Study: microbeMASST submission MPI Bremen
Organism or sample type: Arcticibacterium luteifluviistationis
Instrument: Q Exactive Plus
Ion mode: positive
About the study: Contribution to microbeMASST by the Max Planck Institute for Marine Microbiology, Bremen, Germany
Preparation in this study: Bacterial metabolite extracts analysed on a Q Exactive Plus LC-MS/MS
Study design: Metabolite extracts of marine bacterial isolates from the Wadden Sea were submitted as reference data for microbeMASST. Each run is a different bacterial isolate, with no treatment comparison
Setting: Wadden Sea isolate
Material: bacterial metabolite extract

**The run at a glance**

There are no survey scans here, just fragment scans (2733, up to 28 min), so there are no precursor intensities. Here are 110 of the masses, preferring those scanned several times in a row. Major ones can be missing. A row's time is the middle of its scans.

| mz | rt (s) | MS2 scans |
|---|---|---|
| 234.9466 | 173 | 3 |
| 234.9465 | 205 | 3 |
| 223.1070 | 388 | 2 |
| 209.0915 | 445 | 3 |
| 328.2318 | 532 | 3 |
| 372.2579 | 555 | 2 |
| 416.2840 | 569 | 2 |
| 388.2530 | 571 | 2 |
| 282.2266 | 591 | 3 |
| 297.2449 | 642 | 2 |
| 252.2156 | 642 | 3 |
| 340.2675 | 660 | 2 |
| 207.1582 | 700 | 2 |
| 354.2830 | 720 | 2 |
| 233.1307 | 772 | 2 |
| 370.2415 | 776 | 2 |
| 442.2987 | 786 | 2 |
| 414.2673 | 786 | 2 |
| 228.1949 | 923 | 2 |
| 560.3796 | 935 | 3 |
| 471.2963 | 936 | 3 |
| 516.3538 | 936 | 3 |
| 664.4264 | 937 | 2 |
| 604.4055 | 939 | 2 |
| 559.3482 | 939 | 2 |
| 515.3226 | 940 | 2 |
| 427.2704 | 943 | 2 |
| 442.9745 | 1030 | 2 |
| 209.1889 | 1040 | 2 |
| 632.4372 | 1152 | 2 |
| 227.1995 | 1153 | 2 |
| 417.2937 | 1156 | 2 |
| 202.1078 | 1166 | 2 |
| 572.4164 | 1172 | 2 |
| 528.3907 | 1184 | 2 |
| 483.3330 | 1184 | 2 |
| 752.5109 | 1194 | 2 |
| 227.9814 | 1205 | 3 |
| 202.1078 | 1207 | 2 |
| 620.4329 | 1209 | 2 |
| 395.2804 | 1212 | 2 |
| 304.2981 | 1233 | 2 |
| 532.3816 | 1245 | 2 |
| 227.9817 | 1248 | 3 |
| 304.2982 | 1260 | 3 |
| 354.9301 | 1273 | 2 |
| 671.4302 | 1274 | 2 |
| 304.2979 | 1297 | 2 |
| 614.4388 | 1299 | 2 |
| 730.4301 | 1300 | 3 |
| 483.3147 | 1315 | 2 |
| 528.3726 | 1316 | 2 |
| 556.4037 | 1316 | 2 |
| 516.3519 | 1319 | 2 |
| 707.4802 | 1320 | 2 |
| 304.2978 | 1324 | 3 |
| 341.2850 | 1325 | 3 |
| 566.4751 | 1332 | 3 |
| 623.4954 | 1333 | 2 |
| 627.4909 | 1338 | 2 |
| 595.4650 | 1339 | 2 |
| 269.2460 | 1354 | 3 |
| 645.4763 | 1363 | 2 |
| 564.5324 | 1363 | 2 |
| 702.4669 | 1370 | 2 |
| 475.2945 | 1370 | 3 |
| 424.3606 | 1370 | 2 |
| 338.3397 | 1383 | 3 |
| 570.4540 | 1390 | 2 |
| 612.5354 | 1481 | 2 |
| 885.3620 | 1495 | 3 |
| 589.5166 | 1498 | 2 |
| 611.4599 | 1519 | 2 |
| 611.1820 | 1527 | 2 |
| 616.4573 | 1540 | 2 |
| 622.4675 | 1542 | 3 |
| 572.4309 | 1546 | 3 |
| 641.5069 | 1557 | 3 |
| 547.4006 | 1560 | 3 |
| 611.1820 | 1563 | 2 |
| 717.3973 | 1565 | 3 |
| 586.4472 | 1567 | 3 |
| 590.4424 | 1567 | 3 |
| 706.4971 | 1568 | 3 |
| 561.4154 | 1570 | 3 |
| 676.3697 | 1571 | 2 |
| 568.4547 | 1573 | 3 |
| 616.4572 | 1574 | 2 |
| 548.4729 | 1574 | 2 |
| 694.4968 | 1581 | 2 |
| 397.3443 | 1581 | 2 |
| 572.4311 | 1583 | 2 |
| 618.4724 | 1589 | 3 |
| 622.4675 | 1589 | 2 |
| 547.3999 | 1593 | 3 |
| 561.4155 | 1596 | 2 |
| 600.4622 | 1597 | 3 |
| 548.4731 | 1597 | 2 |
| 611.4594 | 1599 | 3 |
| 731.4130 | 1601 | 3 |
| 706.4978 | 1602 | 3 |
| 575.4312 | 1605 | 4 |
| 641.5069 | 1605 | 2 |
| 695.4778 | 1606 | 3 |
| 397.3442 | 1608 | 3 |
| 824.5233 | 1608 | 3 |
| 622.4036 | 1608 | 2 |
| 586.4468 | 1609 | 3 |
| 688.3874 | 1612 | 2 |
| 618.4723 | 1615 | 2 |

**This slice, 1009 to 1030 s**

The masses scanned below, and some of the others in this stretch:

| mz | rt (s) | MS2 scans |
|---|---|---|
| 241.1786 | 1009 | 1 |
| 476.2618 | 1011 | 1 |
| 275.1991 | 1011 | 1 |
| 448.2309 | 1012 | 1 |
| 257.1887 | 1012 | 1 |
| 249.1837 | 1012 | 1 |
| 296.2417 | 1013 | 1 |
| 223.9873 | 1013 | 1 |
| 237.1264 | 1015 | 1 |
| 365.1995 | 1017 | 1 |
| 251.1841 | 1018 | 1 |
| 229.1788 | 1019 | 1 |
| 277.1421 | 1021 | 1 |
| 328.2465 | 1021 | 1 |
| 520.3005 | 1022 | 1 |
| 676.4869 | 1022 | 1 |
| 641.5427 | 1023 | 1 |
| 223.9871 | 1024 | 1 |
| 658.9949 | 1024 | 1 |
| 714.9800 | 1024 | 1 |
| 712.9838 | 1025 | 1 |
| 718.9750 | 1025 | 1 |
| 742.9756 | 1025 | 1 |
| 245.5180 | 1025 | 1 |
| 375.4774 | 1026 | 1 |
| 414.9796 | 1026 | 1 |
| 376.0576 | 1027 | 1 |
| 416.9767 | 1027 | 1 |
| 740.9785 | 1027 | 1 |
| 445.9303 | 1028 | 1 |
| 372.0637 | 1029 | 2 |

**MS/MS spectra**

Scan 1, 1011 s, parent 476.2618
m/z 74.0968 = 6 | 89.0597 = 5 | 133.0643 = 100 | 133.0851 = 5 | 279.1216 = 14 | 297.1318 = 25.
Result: Ion formula probably C26H38NO7+.
Fragment ions: m/z 133.0643 C9H9O+; m/z 279.1216 C15H19O5+; m/z 297.1318 C15H21O6+

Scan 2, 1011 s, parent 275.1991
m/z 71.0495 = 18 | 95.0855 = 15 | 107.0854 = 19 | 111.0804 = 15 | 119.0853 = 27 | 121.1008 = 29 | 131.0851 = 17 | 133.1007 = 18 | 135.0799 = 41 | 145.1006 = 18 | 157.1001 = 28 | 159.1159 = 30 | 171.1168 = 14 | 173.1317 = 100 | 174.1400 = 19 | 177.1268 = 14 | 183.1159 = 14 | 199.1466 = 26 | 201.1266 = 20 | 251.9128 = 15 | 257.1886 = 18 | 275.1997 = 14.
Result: Composition C18H27O2+; not identified further. Likely class: Prenol lipids.
Fragment ions: m/z 71.0495 C4H7O+; m/z 95.0855 C7H11+; m/z 107.0854 C8H11+; m/z 111.0804 C7H11O+; m/z 119.0853 C9H11+; m/z 121.1008 C9H13+; m/z 131.0851 C10H11+; m/z 133.1007 C10H13+; m/z 135.0799 C9H11O+; m/z 145.1006 C11H13+; m/z 157.1001 C12H13+; m/z 159.1159 C12H15+; m/z 171.1168 C13H15+; m/z 173.1317 C13H17+; m/z 174.1400 C13H18+•; m/z 177.1268 C12H17O+ (loss of C6H10O); m/z 201.1266 C14H17O+ (loss of C4H10O); m/z 257.1886 C18H25O+ (loss of H2O); m/z 275.1997 C18H27O2+ precursor

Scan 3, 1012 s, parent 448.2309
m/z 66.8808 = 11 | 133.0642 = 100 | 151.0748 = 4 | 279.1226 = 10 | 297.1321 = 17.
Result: Ion C24H34NO7+, likely [M+NH4]+ of C24H30O7; structure open. Likely class: Benzene and substituted derivatives.
Fragment ions: m/z 133.0642 C9H9O+; m/z 151.0748 C9H11O2+; m/z 279.1226 C15H19O5+; m/z 297.1321 C15H21O6+

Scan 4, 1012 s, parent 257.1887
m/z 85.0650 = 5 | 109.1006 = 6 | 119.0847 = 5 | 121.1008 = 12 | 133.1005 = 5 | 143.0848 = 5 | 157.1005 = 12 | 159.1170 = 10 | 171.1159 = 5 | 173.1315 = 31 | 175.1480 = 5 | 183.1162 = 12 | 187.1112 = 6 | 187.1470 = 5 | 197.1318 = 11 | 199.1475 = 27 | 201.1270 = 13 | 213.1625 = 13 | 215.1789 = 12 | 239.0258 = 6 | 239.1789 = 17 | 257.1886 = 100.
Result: Composition C18H25O+; not identified further. Likely class: Prenol lipids.
Fragment ions: m/z 85.0650 C5H9O+; m/z 109.1006 C8H13+; m/z 119.0847 C9H11+; m/z 121.1008 C9H13+; m/z 133.1005 C10H13+; m/z 143.0848 C11H11+; m/z 157.1005 C12H13+; m/z 159.1170 C12H15+ (loss of C6H10O); m/z 171.1159 C13H15+ (loss of C5H10O); m/z 173.1315 C13H17+ (loss of C5H8O); m/z 175.1480 C13H19+ (loss of C5H6O); m/z 183.1162 C14H15+ (loss of C4H10O); m/z 187.1112 C13H15O+ (loss of C5H10); m/z 187.1470 C14H19+ (loss of C4H6O); m/z 197.1318 C15H17+ (loss of C3H8O); m/z 199.1475 C15H19+ (loss of C3H6O); m/z 201.1270 C14H17O+ (loss of C4H8); m/z 213.1625 C16H21+ (loss of C2H4O); m/z 215.1789 C16H23+ (loss of C2H2O); m/z 239.1789 C18H23+ (loss of H2O); m/z 257.1886 C18H25O+ precursor

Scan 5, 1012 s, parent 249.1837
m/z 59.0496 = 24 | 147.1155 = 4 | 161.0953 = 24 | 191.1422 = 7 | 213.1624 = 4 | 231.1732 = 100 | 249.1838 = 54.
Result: Ion C16H25O2+, likely [M+H]+ of C16H24O2; structure open.
Chance of each structure for C16H24O2 [M+H]+: CC1=C2CC3CC(CO)C(C)C2(CC1=O)C3(C)C: 0.12; CCCC1CCC2=C(CCC3(C)C2=CCC3O)O1: 0.08; CC1(C)CCCC2(C)C1=CC(=O)C1(C)OCCC21: 0.04; not listed: 0.76
Fragment ions: m/z 59.0496 C3H7O+; m/z 161.0953 C11H13O+ (loss of C5H12O); m/z 191.1422 C13H19O+ (loss of C3H6O); m/z 231.1732 C16H23O+ (loss of H2O); m/z 249.1838 C16H25O2+ precursor

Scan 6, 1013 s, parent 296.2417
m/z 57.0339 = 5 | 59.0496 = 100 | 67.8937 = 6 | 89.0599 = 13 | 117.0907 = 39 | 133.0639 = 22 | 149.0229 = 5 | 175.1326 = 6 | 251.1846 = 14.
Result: Ion formula probably C14H34NO5+.
Chance of each structure for C14H30O5 [M+NH4]+: CCOCC(C)OCC(C)OCC(C)OCC(C)O: 0.27; 2-[2-[2-(2-ethoxypropoxy)propoxy]propoxy]propan-1-ol, CCOC(C)COC(C)COC(C)COC(C)CO: 0.08; CCOCCCOCCCOCCCOCCCO (in silico): 0.03; not listed: 0.62
Fragment ions: m/z 57.0339 C3H5O+; m/z 59.0496 C3H7O+; m/z 89.0599 C4H9O2+; m/z 117.0907 C6H13O2+; m/z 251.1846 C12H27O5+ (loss of C2H7N)

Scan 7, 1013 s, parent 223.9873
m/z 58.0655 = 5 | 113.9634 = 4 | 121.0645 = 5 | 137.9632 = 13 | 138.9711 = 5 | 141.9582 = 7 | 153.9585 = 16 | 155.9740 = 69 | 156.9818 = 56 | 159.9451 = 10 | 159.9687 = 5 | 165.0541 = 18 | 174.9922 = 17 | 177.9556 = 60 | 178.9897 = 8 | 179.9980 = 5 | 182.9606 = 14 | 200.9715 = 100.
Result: Reads as inorganic or metal-containing ion.

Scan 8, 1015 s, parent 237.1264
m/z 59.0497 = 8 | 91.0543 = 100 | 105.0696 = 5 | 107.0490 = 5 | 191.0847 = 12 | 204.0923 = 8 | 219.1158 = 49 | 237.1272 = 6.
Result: Ion C17H17O+, likely [M+H]+ of C17H16O; structure open.
Chance of each structure for C17H16O [M+H]+: OCC1CC2c3ccccc3C1c1ccccc12: 0.34; OC1CCC2c3ccccc3C1c1ccccc12: 0.07; OC1CC2c3ccccc3C(C1)c1ccccc12: 0.07; CC(O)C1c2ccccc2C=Cc2ccccc21: 0.05; CC(O)C12CC(c3ccccc31)c1ccccc12: 0.04; not listed: 0.43
Fragment ions: m/z 59.0497 C3H7O+; m/z 91.0543 C7H7+; m/z 105.0696 C8H9+; m/z 107.0490 C7H7O+; m/z 191.0847 C15H11+ (loss of C2H6O); m/z 219.1158 C17H15+ (loss of H2O); m/z 237.1272 C17H17O+ precursor

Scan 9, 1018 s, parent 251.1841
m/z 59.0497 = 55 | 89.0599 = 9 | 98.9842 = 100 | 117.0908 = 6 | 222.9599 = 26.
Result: Composition C12H27O5+; not identified further. Much of the strong signal is not assigned to this ion.

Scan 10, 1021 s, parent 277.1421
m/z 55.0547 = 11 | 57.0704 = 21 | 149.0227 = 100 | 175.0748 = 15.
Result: Ion C16H21O4+, likely [M+H]+ of C16H20O4; structure open. Likely class: Benzene and substituted derivatives.
Chance of each structure for C16H20O4 [M+H]+: Phthalic acid, isobutyl 2-methylallyl ester, C=C(C)COC(=O)c1ccccc1C(=O)OCC(C)C: 0.09; C=C(C)COC(=O)c1ccccc1C(=O)OCCCC (in silico): 0.04; not listed: 0.87
Fragment ions: m/z 55.0547 C4H7+; m/z 57.0704 C4H9+; m/z 149.0227 C8H5O3+; m/z 175.0748 C11H11O2+

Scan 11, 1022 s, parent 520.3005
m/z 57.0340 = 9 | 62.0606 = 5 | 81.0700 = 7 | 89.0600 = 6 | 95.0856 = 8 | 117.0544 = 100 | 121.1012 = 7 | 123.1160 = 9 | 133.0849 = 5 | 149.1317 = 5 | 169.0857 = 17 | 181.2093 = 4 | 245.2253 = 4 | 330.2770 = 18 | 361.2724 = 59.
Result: Ion formula probably C25H47NO8P+.
Fragment ions: m/z 57.0340 C3H5O+; m/z 62.0606 C2H8NO+; m/z 81.0700 C6H9+; m/z 89.0600 C4H9O2+; m/z 95.0856 C7H11+; m/z 117.0544 C5H9O3+; m/z 121.1012 C9H13+; m/z 123.1160 C9H15+; m/z 133.0849 C6H13O3+; m/z 149.1317 C11H17+; m/z 169.0857 C9H13O3+; m/z 245.2253 C18H29+; m/z 361.2724 C23H37O3+

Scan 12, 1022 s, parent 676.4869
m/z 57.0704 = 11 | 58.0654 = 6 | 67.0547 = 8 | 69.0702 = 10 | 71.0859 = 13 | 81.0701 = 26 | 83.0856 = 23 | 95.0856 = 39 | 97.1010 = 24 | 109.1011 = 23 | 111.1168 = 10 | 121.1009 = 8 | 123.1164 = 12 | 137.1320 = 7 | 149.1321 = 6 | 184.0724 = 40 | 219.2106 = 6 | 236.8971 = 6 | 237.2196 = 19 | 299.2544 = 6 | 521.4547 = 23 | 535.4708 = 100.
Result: Composition C36H71NO8P+; not identified further. Likely class: Glycerophospholipids.
Fragment ions: m/z 57.0704 C4H9+; m/z 58.0654 C3H8N+; m/z 67.0547 C5H7+; m/z 69.0702 C5H9+; m/z 71.0859 C5H11+; m/z 81.0701 C6H9+; m/z 83.0856 C6H11+; m/z 95.0856 C7H11+; m/z 97.1010 C7H13+; m/z 109.1011 C8H13+; m/z 111.1168 C8H15+; m/z 121.1009 C9H13+; m/z 123.1164 C9H15+; m/z 137.1320 C10H17+; m/z 149.1321 C11H17+; m/z 184.0724 C5H15NO4P+; m/z 219.2106 C16H27+; m/z 521.4547 C33H61O4+; m/z 535.4708 C34H63O4+

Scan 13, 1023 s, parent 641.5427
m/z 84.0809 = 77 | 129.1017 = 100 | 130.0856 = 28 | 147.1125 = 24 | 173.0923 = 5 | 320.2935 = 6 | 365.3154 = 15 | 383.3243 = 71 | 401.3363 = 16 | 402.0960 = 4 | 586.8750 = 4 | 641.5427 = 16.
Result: Ion C37H73N2O6+, likely [M+H]+ of C37H72N2O6; structure open. Likely class: Carboxylic acids and derivatives.
Fragment ions: m/z 84.0809 C5H10N+; m/z 129.1017 C6H13N2O+; m/z 130.0856 C6H12NO2+; m/z 147.1125 C6H15N2O2+; m/z 173.0923 C7H13N2O3+; m/z 320.2935 C21H38NO+; m/z 365.3154 C22H41N2O2+; m/z 401.3363 C22H45N2O4+; m/z 641.5427 C37H73N2O6+ precursor

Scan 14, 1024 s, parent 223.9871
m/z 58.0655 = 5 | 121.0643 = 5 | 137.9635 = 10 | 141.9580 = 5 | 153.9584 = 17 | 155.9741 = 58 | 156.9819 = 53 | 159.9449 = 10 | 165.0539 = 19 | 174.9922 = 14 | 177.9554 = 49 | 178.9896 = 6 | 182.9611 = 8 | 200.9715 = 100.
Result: Reads as inorganic or metal-containing ion.

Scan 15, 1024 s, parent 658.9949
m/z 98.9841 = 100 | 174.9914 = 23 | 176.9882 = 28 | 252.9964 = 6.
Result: Tentative formulas, best first: C27H17O16P2+ 0.20. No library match.

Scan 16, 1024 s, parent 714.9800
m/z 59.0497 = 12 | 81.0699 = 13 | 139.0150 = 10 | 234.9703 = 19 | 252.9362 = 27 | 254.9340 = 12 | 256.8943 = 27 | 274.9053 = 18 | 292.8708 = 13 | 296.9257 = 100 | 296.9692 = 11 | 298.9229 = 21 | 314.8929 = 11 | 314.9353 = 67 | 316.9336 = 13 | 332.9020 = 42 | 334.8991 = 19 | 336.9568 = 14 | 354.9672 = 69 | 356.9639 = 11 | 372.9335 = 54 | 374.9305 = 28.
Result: Fragments with one fitting formula: 81.0699 C6H9+, 59.0497 C3H7O+. No confident formula. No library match.

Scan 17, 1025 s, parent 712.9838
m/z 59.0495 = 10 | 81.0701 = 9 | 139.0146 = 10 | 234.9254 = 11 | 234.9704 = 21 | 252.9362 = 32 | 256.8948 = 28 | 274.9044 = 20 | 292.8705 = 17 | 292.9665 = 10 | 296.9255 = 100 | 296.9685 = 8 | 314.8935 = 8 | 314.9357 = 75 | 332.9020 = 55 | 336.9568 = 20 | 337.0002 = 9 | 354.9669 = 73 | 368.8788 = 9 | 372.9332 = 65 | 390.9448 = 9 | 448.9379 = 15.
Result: Fragments with one fitting formula: 81.0701 C6H9+, 59.0495 C3H7O+. No confident formula. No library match.

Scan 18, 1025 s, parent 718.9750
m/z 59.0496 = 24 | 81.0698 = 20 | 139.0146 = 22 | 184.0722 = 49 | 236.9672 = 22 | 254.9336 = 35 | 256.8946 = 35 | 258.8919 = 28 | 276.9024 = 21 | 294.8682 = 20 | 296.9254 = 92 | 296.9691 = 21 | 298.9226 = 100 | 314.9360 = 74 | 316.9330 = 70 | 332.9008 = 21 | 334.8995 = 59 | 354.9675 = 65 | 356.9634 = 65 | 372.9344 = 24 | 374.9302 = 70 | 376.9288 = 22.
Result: Fragments with one fitting formula: 81.0698 C6H9+, 59.0496 C3H7O+. No confident formula. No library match.

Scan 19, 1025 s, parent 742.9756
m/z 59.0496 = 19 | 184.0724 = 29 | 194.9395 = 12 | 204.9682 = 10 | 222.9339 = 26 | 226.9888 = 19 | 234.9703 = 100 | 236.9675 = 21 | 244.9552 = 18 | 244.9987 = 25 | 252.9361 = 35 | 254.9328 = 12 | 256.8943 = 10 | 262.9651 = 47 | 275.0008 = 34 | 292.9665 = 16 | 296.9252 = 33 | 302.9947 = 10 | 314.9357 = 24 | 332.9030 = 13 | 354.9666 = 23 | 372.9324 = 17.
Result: Fragments with one fitting formula: 59.0496 C3H7O+. No confident formula. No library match.

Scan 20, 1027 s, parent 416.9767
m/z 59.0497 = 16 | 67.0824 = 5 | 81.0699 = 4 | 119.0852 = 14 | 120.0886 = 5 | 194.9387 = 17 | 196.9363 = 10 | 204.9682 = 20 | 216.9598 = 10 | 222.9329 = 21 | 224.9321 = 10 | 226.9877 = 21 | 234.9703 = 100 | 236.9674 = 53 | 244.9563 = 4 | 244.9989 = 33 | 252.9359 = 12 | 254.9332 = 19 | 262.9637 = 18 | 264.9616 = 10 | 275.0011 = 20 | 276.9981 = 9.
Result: Reads as inorganic or metal-containing ion.

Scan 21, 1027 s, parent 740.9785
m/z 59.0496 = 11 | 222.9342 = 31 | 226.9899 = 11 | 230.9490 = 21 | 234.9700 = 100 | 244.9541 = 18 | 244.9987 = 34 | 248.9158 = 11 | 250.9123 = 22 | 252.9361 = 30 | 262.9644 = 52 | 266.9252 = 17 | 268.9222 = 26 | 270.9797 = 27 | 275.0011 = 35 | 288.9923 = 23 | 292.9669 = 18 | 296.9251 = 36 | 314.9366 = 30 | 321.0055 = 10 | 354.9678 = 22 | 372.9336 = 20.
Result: Fragments with one fitting formula: 59.0496 C3H7O+. No confident formula. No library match.

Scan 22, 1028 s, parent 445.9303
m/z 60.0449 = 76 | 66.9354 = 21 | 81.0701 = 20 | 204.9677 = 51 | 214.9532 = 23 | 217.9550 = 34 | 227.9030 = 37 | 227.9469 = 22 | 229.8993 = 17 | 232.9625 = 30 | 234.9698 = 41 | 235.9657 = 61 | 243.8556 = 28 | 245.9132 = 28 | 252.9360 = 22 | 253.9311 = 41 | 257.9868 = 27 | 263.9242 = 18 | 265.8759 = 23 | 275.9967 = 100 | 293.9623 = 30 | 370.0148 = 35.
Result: Reads as inorganic or metal-containing ion.

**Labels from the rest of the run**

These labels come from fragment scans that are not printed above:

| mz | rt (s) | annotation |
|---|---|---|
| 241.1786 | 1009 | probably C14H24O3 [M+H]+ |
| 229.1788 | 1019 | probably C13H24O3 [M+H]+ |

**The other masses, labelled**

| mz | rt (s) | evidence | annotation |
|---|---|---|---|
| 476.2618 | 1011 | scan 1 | tentatively C26H38NO7+ |
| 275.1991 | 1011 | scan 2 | C18H27O2+ |
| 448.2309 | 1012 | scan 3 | probably C24H30O7 [M+NH4]+ |
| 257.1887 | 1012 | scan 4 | C18H25O+ |
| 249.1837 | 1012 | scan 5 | probably C16H24O2 [M+H]+ |
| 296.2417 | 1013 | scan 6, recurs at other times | tentatively C14H34NO5+ (perhaps background, or a peak's tail) |
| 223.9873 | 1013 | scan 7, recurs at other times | probably an inorganic or metal-containing ion (perhaps background, or a peak's tail) |
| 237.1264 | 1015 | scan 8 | probably C17H16O [M+H]+ |
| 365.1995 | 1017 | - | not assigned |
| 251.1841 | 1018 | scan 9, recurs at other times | probably C12H27O5+ (the spectrum may be mixed) (perhaps background, or a peak's tail) |
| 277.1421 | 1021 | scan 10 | probably C16H20O4 [M+H]+ |
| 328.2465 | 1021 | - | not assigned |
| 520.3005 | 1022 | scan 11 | tentatively C25H47NO8P+ |
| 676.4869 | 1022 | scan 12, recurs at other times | C36H71NO8P+ (perhaps background, or a peak's tail) |
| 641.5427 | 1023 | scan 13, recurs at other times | probably C37H72N2O6 [M+H]+ (perhaps background, or a peak's tail) |
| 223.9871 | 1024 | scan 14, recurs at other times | probably an inorganic or metal-containing ion (perhaps background, or a peak's tail) |
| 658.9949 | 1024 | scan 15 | not assigned |
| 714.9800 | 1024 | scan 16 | not assigned |
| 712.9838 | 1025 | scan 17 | not assigned |
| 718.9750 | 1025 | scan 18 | not assigned |
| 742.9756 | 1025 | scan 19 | not assigned |
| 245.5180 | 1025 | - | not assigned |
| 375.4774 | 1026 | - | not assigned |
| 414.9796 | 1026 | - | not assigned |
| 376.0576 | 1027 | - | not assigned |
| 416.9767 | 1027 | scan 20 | probably an inorganic or metal-containing ion |
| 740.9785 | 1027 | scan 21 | not assigned |
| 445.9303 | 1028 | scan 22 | probably an inorganic or metal-containing ion |
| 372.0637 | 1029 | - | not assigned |